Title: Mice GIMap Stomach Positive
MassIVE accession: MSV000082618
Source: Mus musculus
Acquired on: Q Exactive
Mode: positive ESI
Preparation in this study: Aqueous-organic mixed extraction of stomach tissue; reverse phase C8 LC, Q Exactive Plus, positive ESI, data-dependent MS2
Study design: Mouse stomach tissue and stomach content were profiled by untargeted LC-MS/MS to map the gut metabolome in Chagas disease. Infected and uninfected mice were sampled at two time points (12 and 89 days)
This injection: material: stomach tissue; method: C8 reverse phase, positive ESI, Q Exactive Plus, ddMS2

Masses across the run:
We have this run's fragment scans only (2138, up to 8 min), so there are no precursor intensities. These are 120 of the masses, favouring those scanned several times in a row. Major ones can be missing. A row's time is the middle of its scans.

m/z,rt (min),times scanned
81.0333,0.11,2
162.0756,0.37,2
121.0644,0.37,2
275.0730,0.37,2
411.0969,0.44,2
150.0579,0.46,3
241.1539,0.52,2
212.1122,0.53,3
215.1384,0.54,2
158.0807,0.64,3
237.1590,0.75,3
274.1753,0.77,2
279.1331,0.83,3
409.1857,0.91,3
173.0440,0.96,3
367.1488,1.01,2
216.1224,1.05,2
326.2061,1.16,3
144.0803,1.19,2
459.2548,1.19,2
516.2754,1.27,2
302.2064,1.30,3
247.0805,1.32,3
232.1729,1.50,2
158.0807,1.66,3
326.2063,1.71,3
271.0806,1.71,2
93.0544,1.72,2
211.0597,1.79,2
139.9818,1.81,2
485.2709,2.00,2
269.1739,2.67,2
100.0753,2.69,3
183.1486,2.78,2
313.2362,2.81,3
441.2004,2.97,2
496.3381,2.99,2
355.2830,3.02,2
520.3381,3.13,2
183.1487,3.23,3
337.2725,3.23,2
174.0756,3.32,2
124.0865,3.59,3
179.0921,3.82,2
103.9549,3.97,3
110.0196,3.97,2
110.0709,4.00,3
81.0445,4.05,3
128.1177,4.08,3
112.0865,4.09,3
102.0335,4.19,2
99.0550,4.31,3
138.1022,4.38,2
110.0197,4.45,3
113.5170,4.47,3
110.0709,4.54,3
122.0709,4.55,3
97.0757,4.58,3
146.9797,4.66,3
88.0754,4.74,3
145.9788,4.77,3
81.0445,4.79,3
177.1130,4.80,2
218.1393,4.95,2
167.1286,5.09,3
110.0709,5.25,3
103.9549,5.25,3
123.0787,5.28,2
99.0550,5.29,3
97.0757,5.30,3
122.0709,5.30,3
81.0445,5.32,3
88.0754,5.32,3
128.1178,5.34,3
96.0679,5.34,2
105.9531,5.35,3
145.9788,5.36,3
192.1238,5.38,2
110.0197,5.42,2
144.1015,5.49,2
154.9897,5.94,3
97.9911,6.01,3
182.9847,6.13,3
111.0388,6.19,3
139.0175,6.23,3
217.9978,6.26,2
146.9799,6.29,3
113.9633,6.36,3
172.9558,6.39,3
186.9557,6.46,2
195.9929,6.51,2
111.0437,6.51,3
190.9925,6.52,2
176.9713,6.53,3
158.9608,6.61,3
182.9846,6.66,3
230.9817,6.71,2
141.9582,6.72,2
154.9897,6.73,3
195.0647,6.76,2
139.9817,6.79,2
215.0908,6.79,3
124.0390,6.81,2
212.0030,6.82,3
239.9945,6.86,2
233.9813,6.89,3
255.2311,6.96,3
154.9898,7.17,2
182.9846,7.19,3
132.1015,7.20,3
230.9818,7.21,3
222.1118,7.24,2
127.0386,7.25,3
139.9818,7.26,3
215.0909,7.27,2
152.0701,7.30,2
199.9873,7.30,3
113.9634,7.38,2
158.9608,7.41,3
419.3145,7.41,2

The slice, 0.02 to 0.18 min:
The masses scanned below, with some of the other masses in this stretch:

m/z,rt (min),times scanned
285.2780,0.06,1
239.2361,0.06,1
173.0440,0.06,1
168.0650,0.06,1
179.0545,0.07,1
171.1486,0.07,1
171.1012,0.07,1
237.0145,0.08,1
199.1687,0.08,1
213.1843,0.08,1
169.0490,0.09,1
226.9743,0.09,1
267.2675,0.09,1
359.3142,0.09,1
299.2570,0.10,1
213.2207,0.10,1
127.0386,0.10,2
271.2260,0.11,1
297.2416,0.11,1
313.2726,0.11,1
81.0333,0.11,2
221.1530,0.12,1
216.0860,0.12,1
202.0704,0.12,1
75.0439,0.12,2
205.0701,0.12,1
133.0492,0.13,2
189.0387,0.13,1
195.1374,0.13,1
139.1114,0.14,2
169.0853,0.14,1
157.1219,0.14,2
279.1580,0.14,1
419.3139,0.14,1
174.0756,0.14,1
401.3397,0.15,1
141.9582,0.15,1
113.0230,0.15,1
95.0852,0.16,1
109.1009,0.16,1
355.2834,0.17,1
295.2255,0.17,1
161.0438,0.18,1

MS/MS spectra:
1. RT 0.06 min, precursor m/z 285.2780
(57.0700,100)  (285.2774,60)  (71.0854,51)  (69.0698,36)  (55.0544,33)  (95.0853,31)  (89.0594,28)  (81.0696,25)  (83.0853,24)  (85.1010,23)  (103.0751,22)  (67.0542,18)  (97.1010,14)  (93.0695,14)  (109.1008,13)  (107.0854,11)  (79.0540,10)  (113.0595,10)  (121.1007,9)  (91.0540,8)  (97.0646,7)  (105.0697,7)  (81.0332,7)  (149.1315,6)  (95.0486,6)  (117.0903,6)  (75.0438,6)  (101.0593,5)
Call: Tentatively stearic acid, CCCCCCCCCCCCCCCCCC(=O)O or a related isomer (C18H36O2, [M+H]+). Estimated probability 0.51. Class: Fatty Acyls.
Assigned peaks: m/z 285.2774 C18H37O2+ precursor; m/z 149.1315 C11H17+; m/z 121.1007 C9H13+; m/z 117.0903 C6H13O2+; m/z 109.1008 C8H13+; m/z 107.0854 C8H11+; m/z 103.0751 C5H11O2+; m/z 101.0593 C5H9O2+; m/z 97.1010 C7H13+; m/z 97.0646 C6H9O+; m/z 95.0853 C7H11+; m/z 93.0695 C7H9+; m/z 85.1010 C6H13+; m/z 83.0853 C6H11+; m/z 81.0696 C6H9+; m/z 79.0540 C6H7+; m/z 75.0438 C3H7O2+; m/z 71.0854 C5H11+; m/z 69.0698 C5H9+; m/z 67.0542 C5H7+; m/z 57.0700 C4H9+; m/z 55.0544 C4H7+

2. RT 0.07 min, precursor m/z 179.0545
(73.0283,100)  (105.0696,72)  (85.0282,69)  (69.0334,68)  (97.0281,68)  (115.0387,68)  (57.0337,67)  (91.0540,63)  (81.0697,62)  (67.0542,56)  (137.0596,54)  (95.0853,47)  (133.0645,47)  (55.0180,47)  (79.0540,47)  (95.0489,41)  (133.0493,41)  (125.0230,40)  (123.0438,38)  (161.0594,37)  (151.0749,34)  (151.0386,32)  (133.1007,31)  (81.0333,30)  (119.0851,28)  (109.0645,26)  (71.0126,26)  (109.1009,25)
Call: Likely formula C6H10O6 ([M+H]+, ion C6H11O6+).

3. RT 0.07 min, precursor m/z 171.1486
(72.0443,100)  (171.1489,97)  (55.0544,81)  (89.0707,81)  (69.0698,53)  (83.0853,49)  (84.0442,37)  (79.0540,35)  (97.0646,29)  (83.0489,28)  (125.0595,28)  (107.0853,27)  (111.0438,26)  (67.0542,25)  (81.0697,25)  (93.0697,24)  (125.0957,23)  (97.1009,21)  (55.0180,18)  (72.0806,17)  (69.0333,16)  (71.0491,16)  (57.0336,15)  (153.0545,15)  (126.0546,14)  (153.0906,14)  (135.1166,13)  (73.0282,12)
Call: Ion formula probably C9H19N2O+. Estimated probability 0.63.
Assigned peaks: m/z 171.1489 C9H19N2O+ precursor; m/z 125.0957 C8H13O+ (loss of CH6N2); m/z 107.0853 C8H11+; m/z 97.1009 C7H13+ (loss of C2H6N2O); m/z 97.0646 C6H9O+ (loss of C3H10N2); m/z 93.0697 C7H9+; m/z 89.0707 C3H9N2O+ (loss of C6H10); m/z 84.0442 C4H6NO+ (loss of C5H13N); m/z 83.0853 C6H11+ (loss of C3H8N2O); m/z 83.0489 C5H7O+ (loss of C4H12N2); m/z 81.0697 C6H9+ (loss of C3H10N2O); m/z 79.0540 C6H7+; m/z 72.0806 C4H10N+ (loss of C5H9NO); m/z 72.0443 C3H6NO+ (loss of C6H13N); m/z 71.0491 C4H7O+; m/z 69.0698 C5H9+; m/z 69.0333 C4H5O+; m/z 67.0542 C5H7+; m/z 57.0336 C3H5O+; m/z 55.0544 C4H7+; m/z 55.0180 C3H3O+

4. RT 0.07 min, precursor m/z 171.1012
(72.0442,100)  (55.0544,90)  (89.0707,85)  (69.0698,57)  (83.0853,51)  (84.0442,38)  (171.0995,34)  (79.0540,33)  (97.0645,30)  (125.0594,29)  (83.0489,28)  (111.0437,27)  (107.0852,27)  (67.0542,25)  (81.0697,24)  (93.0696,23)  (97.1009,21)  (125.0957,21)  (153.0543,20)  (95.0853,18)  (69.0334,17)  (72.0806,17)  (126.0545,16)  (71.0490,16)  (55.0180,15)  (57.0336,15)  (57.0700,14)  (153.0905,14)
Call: Likely formula C9H14O3 ([M+H]+, ion C9H15O3+). Estimated probability 0.71.
Assigned peaks: m/z 171.0995 C9H15O3+ precursor; m/z 153.0905 C9H13O2+ (loss of H2O); m/z 125.0957 C8H13O+ (loss of CH2O2); m/z 125.0594 C7H9O2+ (loss of C2H6O); m/z 111.0437 C6H7O2+ (loss of C3H8O); m/z 107.0852 C8H11+ (loss of CH2O2 + H2O); m/z 97.1009 C7H13+ (loss of C2H2O3); m/z 97.0645 C6H9O+ (loss of C3H6O2); m/z 95.0853 C7H11+ (loss of C2H4O3); m/z 93.0696 C7H9+ (loss of C2H6O3); m/z 83.0853 C6H11+ (loss of C3H4O3); m/z 83.0489 C5H7O+ (loss of C4H8O2); m/z 81.0697 C6H9+ (loss of C3H6O3); m/z 79.0540 C6H7+ (loss of C3H8O3); m/z 71.0490 C4H7O+; m/z 69.0698 C5H9+; m/z 69.0334 C4H5O+; m/z 67.0542 C5H7+; m/z 57.0700 C4H9+; m/z 57.0336 C3H5O+; m/z 55.0544 C4H7+; m/z 55.0180 C3H3O+

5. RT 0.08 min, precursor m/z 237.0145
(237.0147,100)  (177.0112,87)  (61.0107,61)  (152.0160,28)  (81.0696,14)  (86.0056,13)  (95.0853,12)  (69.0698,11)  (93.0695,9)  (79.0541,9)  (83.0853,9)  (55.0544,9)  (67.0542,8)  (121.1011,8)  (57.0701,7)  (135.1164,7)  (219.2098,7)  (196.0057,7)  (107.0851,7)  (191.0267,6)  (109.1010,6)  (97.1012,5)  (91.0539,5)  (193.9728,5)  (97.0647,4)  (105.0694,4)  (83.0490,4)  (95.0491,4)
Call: [M+H]+ of C10H8N2OS2; best candidate, uncertain: 2-(4,5-dihydro-1,3-thiazol-2-yl)-1,3-benzothiazol-6-ol, Oc1ccc2nc(C3=NCCS3)sc2c1. Estimated probability 0.51.
Assigned peaks: m/z 237.0147 C10H9N2OS2+ precursor; m/z 191.0267 C9H7N2OS+ (loss of CH2S); m/z 177.0112 C8H5N2OS+ (loss of C2H4S); m/z 152.0160 C7H6NOS+ (loss of C3H3NS); m/z 105.0694 C8H9+; m/z 95.0491 C6H7O+; m/z 91.0539 C7H7+; m/z 86.0056 C3H4NS+; m/z 79.0541 C6H7+; m/z 61.0107 C2H5S+
Possible structures for C10H8N2OS2 [M+H]+ (probability): 2-(4,5-dihydro-1,3-thiazol-2-yl)-1,3-benzothiazol-6-ol, Oc1ccc2nc(C3=NCCS3)sc2c1 (0.51); 2-(4,5-dihydro-1,3-thiazol-2-yl)-1,2-benzothiazol-3-one, O=c1c2ccccc2sn1C1=NCCS1 (0.04); 2-(4,5-dihydro-1,3-thiazol-2-yl)-1,3-benzothiazol-4-ol, Oc1cccc2sc(C3=NCCS3)nc12 (0.04); not listed (0.41)

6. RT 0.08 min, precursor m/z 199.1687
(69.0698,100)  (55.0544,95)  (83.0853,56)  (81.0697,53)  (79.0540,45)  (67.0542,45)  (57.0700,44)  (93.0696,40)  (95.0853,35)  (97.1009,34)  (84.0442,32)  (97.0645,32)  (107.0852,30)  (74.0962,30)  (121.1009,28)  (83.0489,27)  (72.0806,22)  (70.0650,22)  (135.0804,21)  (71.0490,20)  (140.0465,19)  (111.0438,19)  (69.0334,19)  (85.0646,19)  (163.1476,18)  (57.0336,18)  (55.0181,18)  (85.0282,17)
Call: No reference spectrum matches. No formula scored well. Losses from the precursor: 2 H2O to 163.1476. Low-mass fragments fit 97.1009 C7H13+, 97.0645 C6H9O+, 95.0853 C7H11+, 85.0646 C5H9O+, 85.0282 C4H5O2+, 83.0853 C6H11+, 83.0489 C5H7O+, 81.0697 C6H9+, 71.0490 C4H7O+, 69.0698 C5H9+, 69.0334 C4H5O+, 67.0542 C5H7+, 57.0700 C4H9+, 57.0336 C3H5O+, 55.0544 C4H7+, 55.0181 C3H3O+.

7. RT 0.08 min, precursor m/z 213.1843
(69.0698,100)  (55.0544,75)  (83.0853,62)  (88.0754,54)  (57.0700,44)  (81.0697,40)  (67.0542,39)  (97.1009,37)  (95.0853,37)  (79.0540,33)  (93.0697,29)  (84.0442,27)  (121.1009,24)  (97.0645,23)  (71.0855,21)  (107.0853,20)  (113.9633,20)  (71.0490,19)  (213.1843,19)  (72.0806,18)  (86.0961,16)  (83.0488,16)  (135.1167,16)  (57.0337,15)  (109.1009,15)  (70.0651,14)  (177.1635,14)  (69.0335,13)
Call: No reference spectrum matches. No formula scored well. Losses from the precursor: 2 H2O to 177.1635. Low-mass fragments fit 109.1009 C8H13+, 97.1009 C7H13+, 97.0645 C6H9O+, 95.0853 C7H11+, 83.0853 C6H11+, 83.0488 C5H7O+, 81.0697 C6H9+, 71.0855 C5H11+, 71.0490 C4H7O+, 69.0698 C5H9+, 69.0335 C4H5O+, 67.0542 C5H7+, 57.0700 C4H9+, 57.0337 C3H5O+, 55.0544 C4H7+.

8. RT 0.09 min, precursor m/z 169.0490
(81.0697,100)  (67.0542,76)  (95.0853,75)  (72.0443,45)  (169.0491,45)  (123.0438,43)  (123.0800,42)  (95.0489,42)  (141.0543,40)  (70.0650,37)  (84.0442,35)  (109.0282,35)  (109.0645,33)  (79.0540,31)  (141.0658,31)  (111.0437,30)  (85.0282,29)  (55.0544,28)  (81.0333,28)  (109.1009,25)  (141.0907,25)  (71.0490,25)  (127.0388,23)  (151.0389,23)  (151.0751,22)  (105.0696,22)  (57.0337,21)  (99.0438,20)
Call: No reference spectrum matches. No formula scored well. Losses from the precursor: CO to 141.0543, CH2O2 to 123.0438, C2H4O2 to 109.0282, C2H2O3 to 95.0489. Low-mass fragments fit 141.0543 C7H9O3+, 127.0388 C6H7O3+, 123.0438 C7H7O2+, 111.0437 C6H7O2+, 109.0645 C7H9O+, 109.0282 C6H5O2+, 99.0438 C5H7O2+, 95.0489 C6H7O+, 85.0282 C4H5O2+, 81.0697 C6H9+, 81.0333 C5H5O+, 79.0540 C6H7+, 71.0490 C4H7O+, 67.0542 C5H7+, 57.0337 C3H5O+, 55.0544 C4H7+.

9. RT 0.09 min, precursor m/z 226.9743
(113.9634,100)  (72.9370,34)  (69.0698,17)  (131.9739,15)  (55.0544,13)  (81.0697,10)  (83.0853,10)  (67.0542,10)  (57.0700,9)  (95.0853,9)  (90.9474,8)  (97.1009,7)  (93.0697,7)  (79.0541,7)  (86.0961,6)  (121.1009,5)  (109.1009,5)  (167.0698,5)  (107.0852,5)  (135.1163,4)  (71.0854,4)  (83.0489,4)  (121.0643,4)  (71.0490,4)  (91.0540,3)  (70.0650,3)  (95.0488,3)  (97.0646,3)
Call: Probably not a sample metabolite as such: iron adduct ion, FeC6H7N2O4+. Estimated probability 0.51.

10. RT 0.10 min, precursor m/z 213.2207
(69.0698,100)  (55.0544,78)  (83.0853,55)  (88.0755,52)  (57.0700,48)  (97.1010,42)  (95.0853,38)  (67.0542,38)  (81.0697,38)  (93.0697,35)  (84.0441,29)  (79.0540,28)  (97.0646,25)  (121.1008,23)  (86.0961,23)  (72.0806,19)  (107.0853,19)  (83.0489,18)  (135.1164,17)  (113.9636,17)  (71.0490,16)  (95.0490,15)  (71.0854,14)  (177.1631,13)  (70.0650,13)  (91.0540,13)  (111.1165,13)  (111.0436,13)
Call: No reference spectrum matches. No formula scored well. Low-mass fragments fit 111.1165 C8H15+, 97.1010 C7H13+, 83.0853 C6H11+, 71.0854 C5H11+, 71.0490 C4H7O+, 69.0698 C5H9+, 57.0700 C4H9+, 55.0544 C4H7+.

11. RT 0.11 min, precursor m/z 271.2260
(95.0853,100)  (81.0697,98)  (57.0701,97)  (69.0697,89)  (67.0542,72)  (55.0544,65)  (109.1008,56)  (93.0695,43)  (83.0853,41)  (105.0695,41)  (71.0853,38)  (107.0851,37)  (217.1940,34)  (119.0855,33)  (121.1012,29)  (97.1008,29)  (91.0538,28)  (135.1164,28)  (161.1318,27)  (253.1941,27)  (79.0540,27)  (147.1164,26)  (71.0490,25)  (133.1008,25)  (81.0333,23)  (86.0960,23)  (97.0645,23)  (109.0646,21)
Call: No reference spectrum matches. No formula scored well. Losses from the precursor: 3 H2O to 217.1940. Low-mass fragments fit 109.1008 C8H13+, 97.1008 C7H13+, 97.0645 C6H9O+, 95.0853 C7H11+, 83.0853 C6H11+, 81.0697 C6H9+, 71.0853 C5H11+, 71.0490 C4H7O+, 69.0697 C5H9+, 67.0542 C5H7+, 57.0701 C4H9+, 55.0544 C4H7+.

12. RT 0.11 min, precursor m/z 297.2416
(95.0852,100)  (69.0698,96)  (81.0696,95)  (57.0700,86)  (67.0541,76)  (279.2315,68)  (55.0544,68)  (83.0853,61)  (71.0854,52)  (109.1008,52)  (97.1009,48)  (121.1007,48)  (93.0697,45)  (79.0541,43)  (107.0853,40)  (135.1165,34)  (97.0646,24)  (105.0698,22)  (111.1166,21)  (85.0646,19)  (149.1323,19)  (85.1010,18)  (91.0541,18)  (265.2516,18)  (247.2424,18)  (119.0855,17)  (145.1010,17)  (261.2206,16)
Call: A weak lead: FA 18:1;O2, C18H34O4, [M+H-H2O]+. Estimated probability 0.54.
Assigned peaks: m/z 279.2315 C18H31O2+ (loss of H2O); m/z 261.2206 C18H29O+ (loss of 2 H2O); m/z 149.1323 C11H17+; m/z 145.1010 C11H13+; m/z 135.1165 C10H15+; m/z 121.1007 C9H13+; m/z 119.0855 C9H11+; m/z 111.1166 C8H15+; m/z 109.1008 C8H13+; m/z 107.0853 C8H11+; m/z 105.0698 C8H9+; m/z 97.1009 C7H13+; m/z 97.0646 C6H9O+; m/z 95.0852 C7H11+; m/z 93.0697 C7H9+; m/z 91.0541 C7H7+; m/z 85.1010 C6H13+; m/z 85.0646 C5H9O+; m/z 83.0853 C6H11+; m/z 81.0696 C6H9+; m/z 79.0541 C6H7+; m/z 71.0854 C5H11+; m/z 69.0698 C5H9+; m/z 67.0541 C5H7+; m/z 57.0700 C4H9+; m/z 55.0544 C4H7+

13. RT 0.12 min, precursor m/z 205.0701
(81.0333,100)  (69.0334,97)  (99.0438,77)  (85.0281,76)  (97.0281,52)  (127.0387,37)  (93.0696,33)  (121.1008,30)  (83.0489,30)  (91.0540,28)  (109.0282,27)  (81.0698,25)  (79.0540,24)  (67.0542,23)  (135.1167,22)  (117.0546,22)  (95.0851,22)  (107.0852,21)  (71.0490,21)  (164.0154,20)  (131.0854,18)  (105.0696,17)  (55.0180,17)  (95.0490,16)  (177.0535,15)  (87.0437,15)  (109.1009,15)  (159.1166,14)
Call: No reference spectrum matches. Candidate ion formulas, none certain: C8H13O6+ 0.84. Assuming C8H13O6+: peaks explained: 127.0387 C6H7O3+, 117.0546 C5H9O3+, 109.0282 C6H5O2+, 99.0438 C5H7O2+, 97.0281 C5H5O2+, 95.0490 C6H7O+, 93.0696 C7H9+, 91.0540 C7H7+, 87.0437 C4H7O2+, 85.0281 C4H5O2+, 83.0489 C5H7O+, 81.0698 C6H9+, 81.0333 C5H5O+, 79.0540 C6H7+, 71.0490 C4H7O+, 69.0334 C4H5O+, 67.0542 C5H7+, 55.0180 C3H3O+.

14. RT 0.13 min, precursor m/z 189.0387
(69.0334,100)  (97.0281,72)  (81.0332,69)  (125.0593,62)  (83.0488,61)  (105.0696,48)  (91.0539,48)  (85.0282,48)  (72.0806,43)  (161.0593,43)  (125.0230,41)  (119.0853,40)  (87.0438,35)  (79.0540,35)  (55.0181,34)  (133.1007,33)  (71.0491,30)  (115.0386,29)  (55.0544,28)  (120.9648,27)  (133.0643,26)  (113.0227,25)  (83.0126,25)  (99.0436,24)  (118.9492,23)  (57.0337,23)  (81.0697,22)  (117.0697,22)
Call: Ion formula probably C7H9O6+. The call may need more than this one scan. Estimated probability 0.76.
Assigned peaks: m/z 125.0230 C6H5O3+ (loss of CH2O2 + H2O); m/z 115.0386 C5H7O3+ (loss of C2H2O3); m/z 113.0227 C5H5O3+ (loss of C2H4O3); m/z 99.0436 C5H7O2+ (loss of C2H2O4); m/z 97.0281 C5H5O2+ (loss of C2H4O4); m/z 87.0438 C4H7O2+; m/z 85.0282 C4H5O2+; m/z 83.0488 C5H7O+; m/z 83.0126 C4H3O2+; m/z 81.0332 C5H5O+; m/z 71.0491 C4H7O+; m/z 69.0334 C4H5O+; m/z 57.0337 C3H5O+; m/z 55.0544 C4H7+; m/z 55.0181 C3H3O+

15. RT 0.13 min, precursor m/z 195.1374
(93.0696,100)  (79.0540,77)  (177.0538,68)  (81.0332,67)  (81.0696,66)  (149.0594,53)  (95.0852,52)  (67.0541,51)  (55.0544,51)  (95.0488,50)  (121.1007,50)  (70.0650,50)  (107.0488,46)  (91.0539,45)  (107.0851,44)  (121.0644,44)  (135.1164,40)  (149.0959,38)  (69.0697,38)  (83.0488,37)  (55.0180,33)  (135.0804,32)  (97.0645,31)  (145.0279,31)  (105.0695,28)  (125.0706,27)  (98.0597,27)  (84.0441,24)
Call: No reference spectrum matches. No formula scored well. Losses from the precursor: C2H6O to 149.0959, C2H4O2 to 135.1164. Low-mass fragments fit 149.0959 C10H13O+, 135.1164 C10H15+, 135.0804 C9H11O+, 125.0706 C6H9N2O+, 121.1007 C9H13+, 121.0644 C8H9O+, 107.0851 C8H11+, 107.0488 C7H7O+, 105.0695 C8H9+, 97.0645 C6H9O+, 95.0852 C7H11+, 95.0488 C6H7O+, 93.0696 C7H9+, 91.0539 C7H7+, 83.0488 C5H7O+, 81.0696 C6H9+, 81.0332 C5H5O+, 79.0540 C6H7+, 69.0697 C5H9+, 67.0541 C5H7+, 55.0544 C4H7+, 55.0180 C3H3O+.

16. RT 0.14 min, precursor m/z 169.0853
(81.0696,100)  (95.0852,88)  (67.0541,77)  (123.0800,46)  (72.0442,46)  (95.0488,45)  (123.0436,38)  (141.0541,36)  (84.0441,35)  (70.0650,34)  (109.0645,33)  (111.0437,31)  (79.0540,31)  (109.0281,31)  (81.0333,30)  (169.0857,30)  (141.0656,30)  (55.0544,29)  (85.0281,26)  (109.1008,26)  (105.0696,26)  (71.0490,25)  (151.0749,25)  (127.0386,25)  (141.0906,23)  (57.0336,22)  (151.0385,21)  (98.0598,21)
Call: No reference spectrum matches. No formula scored well. Losses from the precursor: C2H4 to 141.0541, CH2O2 to 123.0800, C2H6O to 123.0436, C2H2O3 to 95.0852. Low-mass fragments fit 141.0906 C8H13O2+, 141.0656 C6H9N2O2+, 141.0541 C7H9O3+, 127.0386 C6H7O3+, 123.0800 C8H11O+, 123.0436 C7H7O2+, 111.0437 C6H7O2+, 109.1008 C8H13+, 109.0645 C7H9O+, 109.0281 C6H5O2+, 105.0696 C8H9+, 98.0598 C5H8NO+, 95.0852 C7H11+, 95.0488 C6H7O+, 85.0281 C4H5O2+, 81.0696 C6H9+, 81.0333 C5H5O+, 79.0540 C6H7+, 71.0490 C4H7O+, 67.0541 C5H7+, 57.0336 C3H5O+, 55.0544 C4H7+.

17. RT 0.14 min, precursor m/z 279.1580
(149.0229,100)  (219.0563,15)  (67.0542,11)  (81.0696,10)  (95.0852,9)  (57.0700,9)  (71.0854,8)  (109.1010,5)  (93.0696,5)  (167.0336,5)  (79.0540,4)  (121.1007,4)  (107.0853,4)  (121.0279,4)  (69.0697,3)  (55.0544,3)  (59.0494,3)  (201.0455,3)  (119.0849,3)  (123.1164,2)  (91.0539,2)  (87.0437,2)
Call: Likely formula C16H22O4 ([M+H]+, ion C16H23O4+). Estimated probability 0.94.
Assigned peaks: m/z 167.0336 C8H7O4+; m/z 149.0229 C8H5O3+; m/z 121.1007 C9H13+; m/z 109.1010 C8H13+; m/z 107.0853 C8H11+; m/z 95.0852 C7H11+; m/z 93.0696 C7H9+; m/z 81.0696 C6H9+; m/z 79.0540 C6H7+; m/z 71.0854 C5H11+; m/z 67.0542 C5H7+; m/z 57.0700 C4H9+

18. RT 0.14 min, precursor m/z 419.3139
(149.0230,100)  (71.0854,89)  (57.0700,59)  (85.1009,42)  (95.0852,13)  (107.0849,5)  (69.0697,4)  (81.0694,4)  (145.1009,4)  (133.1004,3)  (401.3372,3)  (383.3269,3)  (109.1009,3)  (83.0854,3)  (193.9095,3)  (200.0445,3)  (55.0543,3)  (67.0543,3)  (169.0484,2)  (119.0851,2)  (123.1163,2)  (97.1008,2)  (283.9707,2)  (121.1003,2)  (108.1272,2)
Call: Likely formula C26H42O4 ([M+H]+, ion C26H43O4+). Estimated probability 0.96.
Assigned peaks: m/z 149.0230 C8H5O3+; m/z 107.0849 C8H11+; m/z 95.0852 C7H11+; m/z 85.1009 C6H13+; m/z 81.0694 C6H9+; m/z 71.0854 C5H11+; m/z 69.0697 C5H9+; m/z 57.0700 C4H9+

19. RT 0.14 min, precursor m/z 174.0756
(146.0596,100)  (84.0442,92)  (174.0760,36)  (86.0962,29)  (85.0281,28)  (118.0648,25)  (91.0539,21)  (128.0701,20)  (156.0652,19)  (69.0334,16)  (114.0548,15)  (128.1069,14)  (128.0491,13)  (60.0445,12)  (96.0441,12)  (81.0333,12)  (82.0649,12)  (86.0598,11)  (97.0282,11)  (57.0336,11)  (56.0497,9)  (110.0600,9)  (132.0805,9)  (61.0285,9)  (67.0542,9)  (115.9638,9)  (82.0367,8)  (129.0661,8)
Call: Ion formula C7H12NO4+; adduct and structure open. Estimated probability 0.97.
Assigned peaks: m/z 174.0760 C7H12NO4+ precursor; m/z 156.0652 C7H10NO3+ (loss of H2O); m/z 128.0701 C6H10NO2+ (loss of CH2O2); m/z 114.0548 C5H8NO2+ (loss of C2H4O2); m/z 110.0600 C6H8NO+ (loss of CH2O2 + H2O); m/z 97.0282 C5H5O2+ (loss of C2H7NO2); m/z 96.0441 C5H6NO+ (loss of C2H6O3); m/z 86.0962 C5H12N+ (loss of C2O4); m/z 86.0598 C4H8NO+ (loss of C3H4O3); m/z 85.0281 C4H5O2+ (loss of C3H7NO2); m/z 84.0442 C4H6NO+ (loss of C3H6O3); m/z 82.0649 C5H8N+ (loss of C2H4O4); m/z 81.0333 C5H5O+ (loss of C2H7NO3); m/z 69.0334 C4H5O+; m/z 67.0542 C5H7+; m/z 61.0285 C2H5O2+; m/z 60.0445 C2H6NO+; m/z 57.0336 C3H5O+; m/z 56.0497 C3H6N+

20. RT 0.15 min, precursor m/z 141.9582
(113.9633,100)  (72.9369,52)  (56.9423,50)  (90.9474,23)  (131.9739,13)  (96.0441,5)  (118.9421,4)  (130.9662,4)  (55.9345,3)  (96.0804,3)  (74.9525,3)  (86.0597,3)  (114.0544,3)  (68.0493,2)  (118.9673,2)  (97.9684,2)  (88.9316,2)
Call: Likely inorganic or metal-containing ion. Estimated probability 0.80.

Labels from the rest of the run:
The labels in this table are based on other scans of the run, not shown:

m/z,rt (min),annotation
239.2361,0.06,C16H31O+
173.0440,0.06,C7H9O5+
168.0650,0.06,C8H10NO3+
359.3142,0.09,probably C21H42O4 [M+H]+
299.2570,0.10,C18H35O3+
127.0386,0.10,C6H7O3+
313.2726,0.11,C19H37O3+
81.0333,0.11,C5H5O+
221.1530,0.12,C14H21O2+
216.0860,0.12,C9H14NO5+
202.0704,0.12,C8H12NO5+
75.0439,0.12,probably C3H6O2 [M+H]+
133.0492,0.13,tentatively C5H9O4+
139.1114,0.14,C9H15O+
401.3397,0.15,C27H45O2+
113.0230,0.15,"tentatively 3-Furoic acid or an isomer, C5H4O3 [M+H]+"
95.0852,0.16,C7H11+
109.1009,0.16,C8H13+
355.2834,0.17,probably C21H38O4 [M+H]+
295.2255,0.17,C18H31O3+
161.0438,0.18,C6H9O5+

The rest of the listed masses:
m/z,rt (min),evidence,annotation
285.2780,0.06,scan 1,"tentatively stearic acid or an isomer, C18H36O2 [M+H]+"
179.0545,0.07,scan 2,probably C6H10O6 [M+H]+
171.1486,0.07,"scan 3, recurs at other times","tentatively C9H19N2O+ (perhaps background, or a peak's tail)"
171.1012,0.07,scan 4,probably C9H14O3 [M+H]+
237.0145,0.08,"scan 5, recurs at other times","tentatively 2-(4,5-dihydro-1,3-thiazol-2-yl)-1,3-benzothiazol-6-ol, C10H8N2OS2 [M+H]+ (perhaps background, or a peak's tail)"
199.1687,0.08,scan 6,unknown
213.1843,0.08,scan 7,unknown
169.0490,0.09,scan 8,unknown
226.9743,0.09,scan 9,probably an iron adduct ion
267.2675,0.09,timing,probably [M+H-H2O]+ of the molecule that gives 285.2780 (tentatively stearic acid or an isomer)
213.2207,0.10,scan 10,unknown
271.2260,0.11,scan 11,unknown
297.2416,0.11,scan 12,"tentatively FA 18:1;O2, C18H34O4 [M+H-H2O]+"
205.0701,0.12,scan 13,unknown
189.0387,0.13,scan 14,tentatively C7H9O6+
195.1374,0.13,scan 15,unknown
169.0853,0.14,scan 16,unknown
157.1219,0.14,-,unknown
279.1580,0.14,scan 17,probably C16H22O4 [M+H]+
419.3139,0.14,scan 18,probably C26H42O4 [M+H]+
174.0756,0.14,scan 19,C7H12NO4+
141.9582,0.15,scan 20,probably an inorganic or metal-containing ion

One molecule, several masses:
- At 0.06 min, 2 masses probably come from one molecule, tentatively stearic acid or an isomer (C18H36O2): 285.2780 [M+H]+ and 267.2675 [M+H-H2O]+.